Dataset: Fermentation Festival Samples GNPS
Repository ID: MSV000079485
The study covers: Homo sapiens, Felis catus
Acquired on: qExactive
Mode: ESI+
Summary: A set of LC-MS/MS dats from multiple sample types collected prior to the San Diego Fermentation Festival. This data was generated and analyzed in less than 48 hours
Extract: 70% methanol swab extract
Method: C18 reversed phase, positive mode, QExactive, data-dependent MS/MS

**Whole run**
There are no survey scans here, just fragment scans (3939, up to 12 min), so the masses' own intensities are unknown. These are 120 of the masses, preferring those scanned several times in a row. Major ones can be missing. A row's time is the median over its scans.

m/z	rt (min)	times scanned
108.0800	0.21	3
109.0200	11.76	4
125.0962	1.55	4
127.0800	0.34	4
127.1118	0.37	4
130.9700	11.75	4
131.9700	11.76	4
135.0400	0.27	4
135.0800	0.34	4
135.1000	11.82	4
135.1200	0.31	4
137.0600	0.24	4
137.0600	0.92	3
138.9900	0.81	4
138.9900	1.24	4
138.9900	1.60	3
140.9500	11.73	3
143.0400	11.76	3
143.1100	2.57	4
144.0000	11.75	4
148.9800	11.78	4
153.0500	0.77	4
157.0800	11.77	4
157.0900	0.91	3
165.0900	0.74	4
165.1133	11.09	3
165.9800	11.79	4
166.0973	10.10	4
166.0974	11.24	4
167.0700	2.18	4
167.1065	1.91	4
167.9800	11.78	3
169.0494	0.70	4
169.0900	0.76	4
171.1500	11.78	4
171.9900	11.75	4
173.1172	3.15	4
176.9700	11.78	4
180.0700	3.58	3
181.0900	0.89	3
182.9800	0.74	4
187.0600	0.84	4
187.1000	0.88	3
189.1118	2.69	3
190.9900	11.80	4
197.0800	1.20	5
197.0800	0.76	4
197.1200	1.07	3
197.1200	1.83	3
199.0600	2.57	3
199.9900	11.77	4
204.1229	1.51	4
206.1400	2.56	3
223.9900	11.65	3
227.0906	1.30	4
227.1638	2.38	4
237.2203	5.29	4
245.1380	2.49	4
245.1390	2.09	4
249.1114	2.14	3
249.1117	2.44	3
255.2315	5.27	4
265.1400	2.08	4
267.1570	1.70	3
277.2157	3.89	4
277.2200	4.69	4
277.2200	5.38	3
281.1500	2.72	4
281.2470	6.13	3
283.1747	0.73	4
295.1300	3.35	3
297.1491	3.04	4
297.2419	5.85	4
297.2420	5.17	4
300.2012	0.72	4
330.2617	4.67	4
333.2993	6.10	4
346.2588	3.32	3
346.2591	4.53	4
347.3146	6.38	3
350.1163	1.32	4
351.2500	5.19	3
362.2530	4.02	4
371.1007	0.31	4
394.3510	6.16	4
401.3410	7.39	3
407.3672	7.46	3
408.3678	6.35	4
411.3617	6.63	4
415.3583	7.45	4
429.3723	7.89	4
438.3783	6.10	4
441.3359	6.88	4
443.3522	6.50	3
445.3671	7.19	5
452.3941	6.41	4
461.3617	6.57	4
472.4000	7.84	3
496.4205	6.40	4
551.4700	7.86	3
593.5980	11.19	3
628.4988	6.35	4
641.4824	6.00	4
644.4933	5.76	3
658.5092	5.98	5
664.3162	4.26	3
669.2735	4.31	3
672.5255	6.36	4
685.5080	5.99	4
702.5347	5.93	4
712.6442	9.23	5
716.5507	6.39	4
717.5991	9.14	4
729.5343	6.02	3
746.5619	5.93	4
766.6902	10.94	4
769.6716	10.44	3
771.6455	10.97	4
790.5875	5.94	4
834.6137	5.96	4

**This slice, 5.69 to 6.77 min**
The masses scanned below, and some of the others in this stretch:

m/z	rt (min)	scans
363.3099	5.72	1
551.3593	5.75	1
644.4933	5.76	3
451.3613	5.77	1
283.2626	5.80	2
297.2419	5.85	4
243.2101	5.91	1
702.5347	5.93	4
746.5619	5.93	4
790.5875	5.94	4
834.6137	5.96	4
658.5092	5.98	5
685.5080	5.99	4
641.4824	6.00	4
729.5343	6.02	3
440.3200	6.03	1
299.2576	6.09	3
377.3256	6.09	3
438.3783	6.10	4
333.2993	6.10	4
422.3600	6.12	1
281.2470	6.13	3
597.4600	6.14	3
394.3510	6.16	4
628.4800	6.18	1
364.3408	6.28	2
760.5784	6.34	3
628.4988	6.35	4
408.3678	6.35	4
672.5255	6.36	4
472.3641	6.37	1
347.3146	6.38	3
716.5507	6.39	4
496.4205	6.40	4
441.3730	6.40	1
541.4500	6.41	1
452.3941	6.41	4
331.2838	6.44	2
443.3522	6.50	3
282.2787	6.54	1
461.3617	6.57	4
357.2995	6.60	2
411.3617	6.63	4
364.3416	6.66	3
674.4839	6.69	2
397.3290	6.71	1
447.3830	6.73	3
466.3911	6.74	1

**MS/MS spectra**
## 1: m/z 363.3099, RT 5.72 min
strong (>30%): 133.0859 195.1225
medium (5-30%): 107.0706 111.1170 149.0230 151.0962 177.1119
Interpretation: C20H42O5, seen as [M+H]+. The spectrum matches 3,6,9,12-Tetraoxatetracosan-1-ol, CCCCCCCCCCCCOCCOCCOCCOCCO (MSI level 2). Branching and double-bond position are not determined by this spectrum.
Assigned peaks:
151.0962: C6H15O4+
195.1225: C8H19O5+

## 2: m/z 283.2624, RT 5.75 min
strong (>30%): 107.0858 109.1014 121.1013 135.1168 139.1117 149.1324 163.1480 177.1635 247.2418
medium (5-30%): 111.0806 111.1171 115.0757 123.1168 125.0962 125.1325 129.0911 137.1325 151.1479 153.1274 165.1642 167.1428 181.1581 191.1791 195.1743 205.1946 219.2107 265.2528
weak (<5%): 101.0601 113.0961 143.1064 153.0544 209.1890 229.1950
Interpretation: C18H34O2, [M+H]+: FA 18:1 or an isomer (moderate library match). Class: fatty acid.
Assigned peaks:
107.0858: C8H11+
109.1014: C8H13+
111.0806: C7H11O+
111.1171: C8H15+
115.0757: C6H11O2+
123.1168: C9H15+
125.0962: C8H13O+
125.1325: C9H17+
129.0911: C7H13O2+
135.1168: C10H15+
137.1325: C10H17+
139.1117: C9H15O+
143.1064: C8H15O2+
149.1324: C11H17+
151.1479: C11H19+
153.1274: C10H17O+
165.1642: C12H21+
167.1428: C11H19O+
181.1581: C12H21O+
195.1743: C13H23O+ loss of C5H12O
205.1946: C15H25+
209.1890: C14H25O+ loss of C4H10O
247.2418: C18H31+ loss of 2 H2O
265.2528: C18H33O+ loss of H2O

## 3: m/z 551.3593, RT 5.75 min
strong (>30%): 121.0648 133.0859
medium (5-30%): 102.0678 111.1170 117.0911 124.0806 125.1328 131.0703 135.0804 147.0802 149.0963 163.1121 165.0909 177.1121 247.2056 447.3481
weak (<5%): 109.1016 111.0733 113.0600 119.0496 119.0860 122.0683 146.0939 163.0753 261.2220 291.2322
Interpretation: By mass alone: 163.1121 C11H15O+, 149.0963 C10H13O+, 135.0804 C9H11O+, 133.0859 C6H13O3+, 131.0703 C6H11O3+, 125.1328 C9H17+, 121.0648 C8H9O+, 117.0911 C6H13O2+, 111.1170 C8H15+. Commonly read as 133.0859 (polyethylene glycol unit), though other structures fit.

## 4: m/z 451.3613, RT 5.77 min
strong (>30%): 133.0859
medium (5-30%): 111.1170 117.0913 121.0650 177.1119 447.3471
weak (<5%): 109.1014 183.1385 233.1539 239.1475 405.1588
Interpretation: By mass alone: 133.0859 C6H13O3+, 121.0650 C8H9O+, 117.0913 C6H13O2+, 111.1170 C8H15+. Commonly read as 133.0859 (polyethylene glycol unit), though other structures fit.

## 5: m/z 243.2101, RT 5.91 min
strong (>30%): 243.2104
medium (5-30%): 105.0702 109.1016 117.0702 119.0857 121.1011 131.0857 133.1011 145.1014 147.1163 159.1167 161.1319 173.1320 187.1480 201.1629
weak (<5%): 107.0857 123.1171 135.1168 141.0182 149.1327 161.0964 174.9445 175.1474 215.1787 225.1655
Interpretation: By mass alone: 173.1320 C13H17+, 161.1319 C12H17+, 159.1167 C12H15+, 149.1327 C11H17+, 147.1163 C11H15+, 145.1014 C11H13+, 135.1168 C10H15+, 133.1011 C10H13+, 131.0857 C10H11+, 123.1171 C9H15+, 119.0857 C9H11+, 117.0702 C9H9+, 109.1016 C8H13+, 107.0857 C8H11+, 105.0702 C8H9+.

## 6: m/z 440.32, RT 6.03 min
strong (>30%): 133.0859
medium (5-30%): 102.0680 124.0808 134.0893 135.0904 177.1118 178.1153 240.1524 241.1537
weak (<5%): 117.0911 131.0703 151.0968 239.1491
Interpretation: By mass alone: 133.0859 C6H13O3+. Commonly read as 133.0859 (polyethylene glycol unit), though other structures fit.

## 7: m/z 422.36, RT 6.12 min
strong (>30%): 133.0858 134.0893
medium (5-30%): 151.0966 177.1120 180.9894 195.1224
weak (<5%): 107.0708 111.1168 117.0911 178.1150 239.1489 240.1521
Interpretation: By mass alone: 151.0966 C6H15O4+, 133.0858 C6H13O3+. Commonly read as 133.0858 (polyethylene glycol unit), though other structures fit.

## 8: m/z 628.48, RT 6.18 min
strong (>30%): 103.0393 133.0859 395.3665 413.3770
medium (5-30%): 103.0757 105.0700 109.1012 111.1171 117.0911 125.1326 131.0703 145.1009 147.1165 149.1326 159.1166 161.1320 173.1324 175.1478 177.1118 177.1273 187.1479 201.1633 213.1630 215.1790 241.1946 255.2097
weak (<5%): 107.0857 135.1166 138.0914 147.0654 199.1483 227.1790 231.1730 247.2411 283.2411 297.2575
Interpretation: By mass alone: 173.1324 C13H17+, 161.1320 C12H17+, 159.1166 C12H15+, 149.1326 C11H17+, 147.1165 C11H15+, 145.1009 C11H13+, 133.0859 C6H13O3+, 131.0703 C6H11O3+, 125.1326 C9H17+, 117.0911 C6H13O2+, 111.1171 C8H15+, 109.1012 C8H13+, 105.0700 C8H9+, 103.0757 C5H11O2+, 103.0393 C4H7O3+. Commonly read as 133.0859 (polyethylene glycol unit), though other structures fit.

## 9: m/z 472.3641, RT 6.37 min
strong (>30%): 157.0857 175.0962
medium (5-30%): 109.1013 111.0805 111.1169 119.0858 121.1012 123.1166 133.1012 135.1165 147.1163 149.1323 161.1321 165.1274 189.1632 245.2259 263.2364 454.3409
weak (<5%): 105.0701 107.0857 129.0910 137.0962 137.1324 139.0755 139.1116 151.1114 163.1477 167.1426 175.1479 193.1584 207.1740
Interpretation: By mass alone: 165.1274 C11H17O+, 161.1321 C12H17+, 157.0857 C8H13O3+, 149.1323 C11H17+, 147.1163 C11H15+, 135.1165 C10H15+, 133.1012 C10H13+, 123.1166 C9H15+, 119.0858 C9H11+, 111.1169 C8H15+, 111.0805 C7H11O+, 109.1013 C8H13+.

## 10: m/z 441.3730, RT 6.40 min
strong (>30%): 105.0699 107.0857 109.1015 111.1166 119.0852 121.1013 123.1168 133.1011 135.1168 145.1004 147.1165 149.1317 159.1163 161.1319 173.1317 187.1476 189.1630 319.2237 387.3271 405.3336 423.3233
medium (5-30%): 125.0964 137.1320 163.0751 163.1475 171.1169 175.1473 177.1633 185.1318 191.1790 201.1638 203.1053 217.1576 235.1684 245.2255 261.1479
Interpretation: By mass alone: 173.1317 C13H17+, 171.1169 C13H15+, 163.1475 C12H19+, 161.1319 C12H17+, 159.1163 C12H15+, 147.1165 C11H15+, 145.1004 C11H13+, 137.1320 C10H17+, 135.1168 C10H15+, 133.1011 C10H13+, 125.0964 C8H13O+, 123.1168 C9H15+, 119.0852 C9H11+, 111.1166 C8H15+, 109.1015 C8H13+, 107.0857 C8H11+, 105.0699 C8H9+.

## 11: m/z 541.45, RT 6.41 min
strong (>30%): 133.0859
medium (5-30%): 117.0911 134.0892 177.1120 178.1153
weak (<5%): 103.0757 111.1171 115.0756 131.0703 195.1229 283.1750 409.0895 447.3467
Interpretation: Best ion formula, uncertain: C28H62NO8+. The selected precursor is its M+1 isotope peak.

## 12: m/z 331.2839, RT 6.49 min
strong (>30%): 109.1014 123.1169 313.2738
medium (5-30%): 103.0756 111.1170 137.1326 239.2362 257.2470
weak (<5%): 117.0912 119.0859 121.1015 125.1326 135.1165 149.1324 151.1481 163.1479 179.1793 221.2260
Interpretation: [M+H]+ of C19H38O4. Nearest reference: MG 16:0; the fit is partial. (monoacylglycerol).
Assigned peaks:
109.1014: C8H13+
111.1170: C8H15+
123.1169: C9H15+
125.1326: C9H17+
135.1165: C10H15+
137.1326: C10H17+
151.1481: C11H19+
221.2260: C16H29+
239.2362: C16H31O+ loss of C3H8O3
257.2470: C16H33O2+ loss of C3H6O2
313.2738: C19H37O3+ loss of H2O

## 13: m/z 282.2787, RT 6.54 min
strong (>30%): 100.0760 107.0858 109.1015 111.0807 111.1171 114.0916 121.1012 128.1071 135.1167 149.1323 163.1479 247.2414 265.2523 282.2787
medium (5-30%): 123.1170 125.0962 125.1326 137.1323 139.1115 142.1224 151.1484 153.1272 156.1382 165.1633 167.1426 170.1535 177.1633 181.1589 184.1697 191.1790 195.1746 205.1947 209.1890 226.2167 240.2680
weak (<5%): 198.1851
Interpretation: [M+H]+ of C18H35NO. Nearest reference: FA 18:1 amide; the fit is partial. The chain is known only by its carbons and double bonds. Belongs to fatty acid amide.
Assigned peaks:
100.0760: C5H10NO+
107.0858: C8H11+
109.1015: C8H13+
111.0807: C7H11O+
111.1171: C8H15+
114.0916: C6H12NO+
123.1170: C9H15+
125.0962: C8H13O+
125.1326: C9H17+
128.1071: C7H14NO+
135.1167: C10H15+
137.1323: C10H17+
139.1115: C9H15O+
142.1224: C8H16NO+
149.1323: C11H17+
151.1484: C11H19+
153.1272: C10H17O+
156.1382: C9H18NO+
165.1633: C12H21+
167.1426: C11H19O+
170.1535: C10H20NO+
181.1589: C12H21O+
184.1697: C11H22NO+ loss of C7H14
195.1746: C13H23O+ loss of C5H13N
198.1851: C12H24NO+ loss of C6H12
226.2167: C14H28NO+ loss of C4H8
247.2414: C18H31+ loss of H2O + NH3
265.2523: C18H33O+ loss of NH3
282.2787: precursor

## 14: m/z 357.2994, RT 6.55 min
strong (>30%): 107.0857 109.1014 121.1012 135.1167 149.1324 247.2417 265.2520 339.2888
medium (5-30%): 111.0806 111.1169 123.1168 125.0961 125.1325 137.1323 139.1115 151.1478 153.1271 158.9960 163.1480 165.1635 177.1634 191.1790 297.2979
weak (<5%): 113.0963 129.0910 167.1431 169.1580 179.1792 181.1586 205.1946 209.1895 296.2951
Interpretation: Level 3: C21H40O4 | [M+H]+ | MG 18:1 or isomer. (monoacylglycerol).
Assigned peaks:
107.0857: C8H11+
109.1014: C8H13+
111.0806: C7H11O+
111.1169: C8H15+
123.1168: C9H15+
125.0961: C8H13O+
125.1325: C9H17+
129.0910: C7H13O2+
135.1167: C10H15+
137.1323: C10H17+
139.1115: C9H15O+
149.1324: C11H17+
151.1478: C11H19+
153.1271: C10H17O+
163.1480: C12H19+
165.1635: C12H21+
167.1431: C11H19O+
177.1634: C13H21+
181.1586: C12H21O+
191.1790: C14H23+
209.1895: C14H25O+
247.2417: C18H31+
265.2520: C18H33O+ loss of C3H8O3
339.2888: C21H39O3+ loss of H2O

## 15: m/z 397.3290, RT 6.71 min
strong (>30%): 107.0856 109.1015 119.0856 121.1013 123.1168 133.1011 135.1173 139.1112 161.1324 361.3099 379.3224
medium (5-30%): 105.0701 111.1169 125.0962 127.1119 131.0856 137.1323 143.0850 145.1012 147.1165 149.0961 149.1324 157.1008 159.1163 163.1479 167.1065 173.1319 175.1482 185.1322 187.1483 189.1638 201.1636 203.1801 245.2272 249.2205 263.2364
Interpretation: By mass alone: 173.1319 C13H17+, 163.1479 C12H19+, 161.1324 C12H17+, 159.1163 C12H15+, 157.1008 C12H13+, 149.1324 C11H17+, 149.0961 C10H13O+, 147.1165 C11H15+, 145.1012 C11H13+, 143.0850 C11H11+, 137.1323 C10H17+, 135.1173 C10H15+, 133.1011 C10H13+, 131.0856 C10H11+, 127.1119 C8H15O+, 125.0962 C8H13O+, 123.1168 C9H15+, 119.0856 C9H11+, 111.1169 C8H15+, 109.1015 C8H13+, 107.0856 C8H11+, 105.0701 C8H9+.

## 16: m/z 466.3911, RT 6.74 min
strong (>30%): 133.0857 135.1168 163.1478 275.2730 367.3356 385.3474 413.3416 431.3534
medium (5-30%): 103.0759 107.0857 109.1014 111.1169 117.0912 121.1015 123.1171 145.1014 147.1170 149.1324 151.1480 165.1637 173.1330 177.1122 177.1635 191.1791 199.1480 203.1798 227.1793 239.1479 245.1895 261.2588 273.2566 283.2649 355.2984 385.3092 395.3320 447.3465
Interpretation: By mass alone: 173.1330 C13H17+, 165.1637 C12H21+, 163.1478 C12H19+, 151.1480 C11H19+, 149.1324 C11H17+, 147.1170 C11H15+, 145.1014 C11H13+, 135.1168 C10H15+, 133.0857 C6H13O3+, 123.1171 C9H15+, 117.0912 C6H13O2+, 111.1169 C8H15+, 109.1014 C8H13+, 107.0857 C8H11+, 103.0759 C5H11O2+. Commonly read as 133.0857 (polyethylene glycol unit), though other structures fit.

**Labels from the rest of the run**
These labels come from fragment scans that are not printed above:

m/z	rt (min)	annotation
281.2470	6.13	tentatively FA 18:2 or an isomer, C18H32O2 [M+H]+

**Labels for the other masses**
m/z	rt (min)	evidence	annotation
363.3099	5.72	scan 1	putatively 3,6,9,12-Tetraoxatetracosan-1-ol or an isomer, C20H42O5 [M+H]+, usually a lab contaminant
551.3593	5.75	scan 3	unassigned
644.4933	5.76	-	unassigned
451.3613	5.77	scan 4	unassigned
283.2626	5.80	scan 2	tentatively FA 18:1 or an isomer, C18H34O2 [M+H]+
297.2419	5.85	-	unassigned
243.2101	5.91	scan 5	unassigned
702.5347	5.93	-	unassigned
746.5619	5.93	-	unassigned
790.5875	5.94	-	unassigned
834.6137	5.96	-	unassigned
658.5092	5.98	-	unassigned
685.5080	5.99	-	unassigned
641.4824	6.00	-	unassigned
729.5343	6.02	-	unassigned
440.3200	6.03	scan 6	unassigned
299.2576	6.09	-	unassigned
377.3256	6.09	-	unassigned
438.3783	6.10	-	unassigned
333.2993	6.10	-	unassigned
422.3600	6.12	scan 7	unassigned
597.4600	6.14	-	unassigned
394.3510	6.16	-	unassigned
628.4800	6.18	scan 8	unassigned
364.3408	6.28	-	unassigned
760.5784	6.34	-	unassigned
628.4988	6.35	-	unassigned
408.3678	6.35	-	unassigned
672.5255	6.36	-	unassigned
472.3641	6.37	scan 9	unassigned
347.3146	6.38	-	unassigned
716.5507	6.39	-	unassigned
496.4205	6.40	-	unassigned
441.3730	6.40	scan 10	unassigned
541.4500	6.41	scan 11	perhaps an isotope peak of C28H62NO8+
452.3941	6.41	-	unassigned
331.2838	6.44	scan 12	tentatively MG 16:0 or an isomer, C19H38O4 [M+H]+
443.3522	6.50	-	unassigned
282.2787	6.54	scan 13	tentatively FA 18:1 amide or an isomer, C18H35NO [M+H]+, usually a lab contaminant
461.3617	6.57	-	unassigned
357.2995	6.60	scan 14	tentatively MG 18:1 or an isomer, C21H40O4 [M+H]+
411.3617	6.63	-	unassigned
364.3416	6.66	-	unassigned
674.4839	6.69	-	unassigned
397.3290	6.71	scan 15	unassigned
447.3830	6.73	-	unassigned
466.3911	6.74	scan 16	unassigned